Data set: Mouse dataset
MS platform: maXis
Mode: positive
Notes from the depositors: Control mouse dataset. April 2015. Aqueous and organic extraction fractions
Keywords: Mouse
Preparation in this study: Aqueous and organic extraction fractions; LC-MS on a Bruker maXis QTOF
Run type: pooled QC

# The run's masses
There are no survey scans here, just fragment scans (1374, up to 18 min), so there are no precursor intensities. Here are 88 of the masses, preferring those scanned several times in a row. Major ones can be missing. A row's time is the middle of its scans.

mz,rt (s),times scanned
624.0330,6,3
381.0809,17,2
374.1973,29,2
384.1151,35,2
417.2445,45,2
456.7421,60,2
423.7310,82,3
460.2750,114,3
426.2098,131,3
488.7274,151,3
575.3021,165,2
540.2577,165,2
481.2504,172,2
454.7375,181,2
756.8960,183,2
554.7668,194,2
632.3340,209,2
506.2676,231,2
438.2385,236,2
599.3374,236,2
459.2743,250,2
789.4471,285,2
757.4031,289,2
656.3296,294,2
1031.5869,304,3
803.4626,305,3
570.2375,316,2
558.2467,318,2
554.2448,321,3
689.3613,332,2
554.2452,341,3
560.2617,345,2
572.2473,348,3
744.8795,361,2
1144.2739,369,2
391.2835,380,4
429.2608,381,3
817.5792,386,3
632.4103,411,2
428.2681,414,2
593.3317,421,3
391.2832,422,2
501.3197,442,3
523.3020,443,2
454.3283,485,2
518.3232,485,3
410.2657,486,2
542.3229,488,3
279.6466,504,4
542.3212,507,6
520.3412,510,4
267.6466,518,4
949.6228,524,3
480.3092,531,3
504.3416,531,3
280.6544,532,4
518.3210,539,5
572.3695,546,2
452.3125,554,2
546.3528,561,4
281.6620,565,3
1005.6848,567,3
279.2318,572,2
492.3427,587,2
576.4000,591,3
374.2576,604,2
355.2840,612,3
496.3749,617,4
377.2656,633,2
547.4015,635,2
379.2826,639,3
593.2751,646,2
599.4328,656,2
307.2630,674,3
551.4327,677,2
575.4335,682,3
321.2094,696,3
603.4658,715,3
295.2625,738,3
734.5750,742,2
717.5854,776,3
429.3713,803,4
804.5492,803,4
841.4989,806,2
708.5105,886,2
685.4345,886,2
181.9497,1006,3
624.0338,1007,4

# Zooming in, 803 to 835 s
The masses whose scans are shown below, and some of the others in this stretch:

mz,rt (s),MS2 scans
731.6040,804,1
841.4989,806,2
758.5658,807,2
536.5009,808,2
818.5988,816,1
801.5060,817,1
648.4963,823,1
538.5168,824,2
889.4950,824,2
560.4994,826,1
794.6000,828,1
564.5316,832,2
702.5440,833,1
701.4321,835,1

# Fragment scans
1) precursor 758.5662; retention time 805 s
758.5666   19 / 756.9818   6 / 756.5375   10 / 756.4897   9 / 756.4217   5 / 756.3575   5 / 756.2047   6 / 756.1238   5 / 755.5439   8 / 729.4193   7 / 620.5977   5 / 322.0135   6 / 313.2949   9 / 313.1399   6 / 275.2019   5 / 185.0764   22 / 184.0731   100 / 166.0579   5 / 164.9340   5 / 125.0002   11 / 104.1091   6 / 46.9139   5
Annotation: Fragments are those of a phosphatidylcholine. Mass fits PC 34:2, C42H80NO8P, as [M+H]+.
Peak assignments: 125.0002 = C2H6O4P+; 184.0731 = C5H15NO4P+; 275.2019 = C18H27O2+; 313.1399 = C12H26O7P+; 620.5977 = C40H78NO3+; 758.5666 = precursor

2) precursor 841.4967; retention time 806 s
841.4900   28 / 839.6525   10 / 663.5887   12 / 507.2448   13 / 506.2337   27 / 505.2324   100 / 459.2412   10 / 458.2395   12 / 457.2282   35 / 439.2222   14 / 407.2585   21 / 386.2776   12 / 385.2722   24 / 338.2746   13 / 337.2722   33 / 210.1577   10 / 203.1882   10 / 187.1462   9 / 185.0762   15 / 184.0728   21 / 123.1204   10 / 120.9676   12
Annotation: Best ion formula, uncertain: C46H75NaO10P+. Class: Glycerophospholipids.
Peak assignments: 120.9676 = C2H2O4P+; 507.2448 = C25H41NaO7P+; 841.4900 = precursor

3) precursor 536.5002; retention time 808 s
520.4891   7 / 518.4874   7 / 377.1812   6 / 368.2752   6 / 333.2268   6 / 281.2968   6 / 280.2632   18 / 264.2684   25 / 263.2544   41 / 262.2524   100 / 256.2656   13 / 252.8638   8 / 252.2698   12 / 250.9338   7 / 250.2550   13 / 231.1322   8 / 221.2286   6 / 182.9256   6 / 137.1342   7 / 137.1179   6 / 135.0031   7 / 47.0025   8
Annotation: C34H66NO3+; most likely C34H65NO3 as [M+H]+. No structure assigned. Class: Sphingolipids.
Peak assignments: 250.2550 = C17H32N+; 252.2698 = C17H34N+; 256.2656 = C16H34NO+; 262.2524 = C18H32N+; 264.2684 = C18H34N+; 280.2632 = C18H34NO+

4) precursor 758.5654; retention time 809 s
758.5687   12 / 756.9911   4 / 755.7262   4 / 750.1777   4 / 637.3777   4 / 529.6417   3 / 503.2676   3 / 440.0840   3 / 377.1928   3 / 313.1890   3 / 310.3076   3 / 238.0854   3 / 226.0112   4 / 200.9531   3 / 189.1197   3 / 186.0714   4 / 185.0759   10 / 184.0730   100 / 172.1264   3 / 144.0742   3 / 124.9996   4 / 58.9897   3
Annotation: C42H81NO8P+; most likely C42H80NO8P as [M+H]+. No structure assigned.
Peak assignments: 124.9996 = C2H6O4P+; 184.0730 = C5H15NO4P+; 758.5687 = precursor

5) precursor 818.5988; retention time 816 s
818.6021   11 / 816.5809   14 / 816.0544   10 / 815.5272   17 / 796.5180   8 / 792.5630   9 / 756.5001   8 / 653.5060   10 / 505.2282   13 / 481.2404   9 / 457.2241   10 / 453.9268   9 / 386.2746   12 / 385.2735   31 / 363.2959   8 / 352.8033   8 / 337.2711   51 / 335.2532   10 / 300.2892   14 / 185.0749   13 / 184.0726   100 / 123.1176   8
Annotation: C48H85NO7P+; most likely C48H84NO7P as [M+H]+. No structure assigned. A better scan would help confirm this.
Peak assignments: 123.1176 = C9H15+; 184.0726 = C5H15NO4P+; 300.2892 = C18H38NO2+; 337.2711 = C21H37O3+; 653.5060 = C42H70O3P+; 818.6021 = precursor

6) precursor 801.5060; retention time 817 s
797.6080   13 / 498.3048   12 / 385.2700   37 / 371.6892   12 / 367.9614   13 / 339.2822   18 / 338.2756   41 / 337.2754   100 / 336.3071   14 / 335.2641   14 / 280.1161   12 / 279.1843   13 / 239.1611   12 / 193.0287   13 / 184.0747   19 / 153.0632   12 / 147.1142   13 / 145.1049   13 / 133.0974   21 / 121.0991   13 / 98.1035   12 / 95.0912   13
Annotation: No annotation.

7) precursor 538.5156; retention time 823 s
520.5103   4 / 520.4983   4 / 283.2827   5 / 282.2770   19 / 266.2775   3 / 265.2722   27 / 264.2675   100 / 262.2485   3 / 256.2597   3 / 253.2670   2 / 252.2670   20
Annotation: Fragments are those of a ceramide. Mass fits Cer 18:1;O2/16:0, C34H67NO3, as [M+H]+.
Peak assignments: 252.2670 = C17H34N+; 264.2675 = C18H34N+; 282.2770 = C18H36NO+; 520.5103 = C34H66NO2+ loss of H2O

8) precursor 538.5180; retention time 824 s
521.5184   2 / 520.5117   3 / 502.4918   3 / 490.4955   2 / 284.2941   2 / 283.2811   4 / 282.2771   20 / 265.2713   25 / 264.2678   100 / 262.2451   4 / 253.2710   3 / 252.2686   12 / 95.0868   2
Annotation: Lipid: Cer 18:1;O2/16:0 (C34H67NO3, [M+H]+).
Peak assignments: 252.2686 = C17H34N+; 264.2678 = C18H34N+; 282.2771 = C18H36NO+

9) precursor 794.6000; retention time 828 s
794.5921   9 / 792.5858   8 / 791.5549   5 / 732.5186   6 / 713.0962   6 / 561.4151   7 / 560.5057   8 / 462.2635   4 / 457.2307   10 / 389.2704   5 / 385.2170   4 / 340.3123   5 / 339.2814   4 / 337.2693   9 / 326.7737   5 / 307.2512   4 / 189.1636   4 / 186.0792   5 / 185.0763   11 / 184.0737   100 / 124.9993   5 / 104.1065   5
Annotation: Lipid: PC O-38:5 (C46H84NO7P, [M+H]+). Only the total of carbons and double bonds is known.
Peak assignments: 104.1065 = C5H14NO+; 124.9993 = C2H6O4P+; 184.0737 = C5H15NO4P+; 189.1636 = C14H21+; 389.2704 = C24H37O4+; 462.2635 = C22H41NO7P+; 560.5057 = C36H66NO3+

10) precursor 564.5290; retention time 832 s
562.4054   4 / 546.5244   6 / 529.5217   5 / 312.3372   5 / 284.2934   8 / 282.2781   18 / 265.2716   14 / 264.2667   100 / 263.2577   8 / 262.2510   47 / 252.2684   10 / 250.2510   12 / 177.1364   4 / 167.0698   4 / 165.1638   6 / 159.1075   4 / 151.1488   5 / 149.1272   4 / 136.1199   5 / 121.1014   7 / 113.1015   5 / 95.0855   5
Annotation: A weak lead: Cer 36:2;O2, C36H69NO3, [M+H]+. A better scan would help confirm this.
Peak assignments: 95.0855 = C7H11+; 121.1014 = C9H13+; 151.1488 = C11H19+; 165.1638 = C12H21+; 167.0698 = C9H11O3+; 250.2510 = C17H32N+; 252.2684 = C17H34N+; 262.2510 = C18H32N+; 264.2667 = C18H34N+; 282.2781 = C18H36NO+; 284.2934 = C18H38NO+; 546.5244 = C36H68NO2+ loss of H2O

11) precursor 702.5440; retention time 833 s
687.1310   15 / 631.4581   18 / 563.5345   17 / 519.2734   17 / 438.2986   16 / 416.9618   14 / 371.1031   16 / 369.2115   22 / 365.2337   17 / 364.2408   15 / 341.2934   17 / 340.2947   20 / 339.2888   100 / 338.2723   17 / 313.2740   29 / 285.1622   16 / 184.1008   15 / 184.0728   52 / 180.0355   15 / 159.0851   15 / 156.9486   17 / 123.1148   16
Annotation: Best ion formula, uncertain: C39H77NO7P+.

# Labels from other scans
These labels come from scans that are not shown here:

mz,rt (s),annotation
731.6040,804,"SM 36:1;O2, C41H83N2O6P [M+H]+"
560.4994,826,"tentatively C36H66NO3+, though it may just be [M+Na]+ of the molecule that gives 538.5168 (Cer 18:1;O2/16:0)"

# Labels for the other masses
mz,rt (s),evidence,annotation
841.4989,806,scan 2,tentatively C46H75NaO10P+
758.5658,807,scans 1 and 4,"PC 34:2, C42H80NO8P [M+H]+"
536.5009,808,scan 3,probably C34H65NO3 [M+H]+
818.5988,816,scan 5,probably C48H84NO7P [M+H]+
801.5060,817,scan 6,unknown
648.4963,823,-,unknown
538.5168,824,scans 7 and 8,"Cer 18:1;O2/16:0, C34H67NO3 [M+H]+"
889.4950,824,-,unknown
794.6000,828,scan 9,"PC O-38:5, C46H84NO7P [M+H]+"
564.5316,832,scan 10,"tentatively Cer 36:2;O2, C36H69NO3 [M+H]+"
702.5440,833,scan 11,tentatively C39H77NO7P+
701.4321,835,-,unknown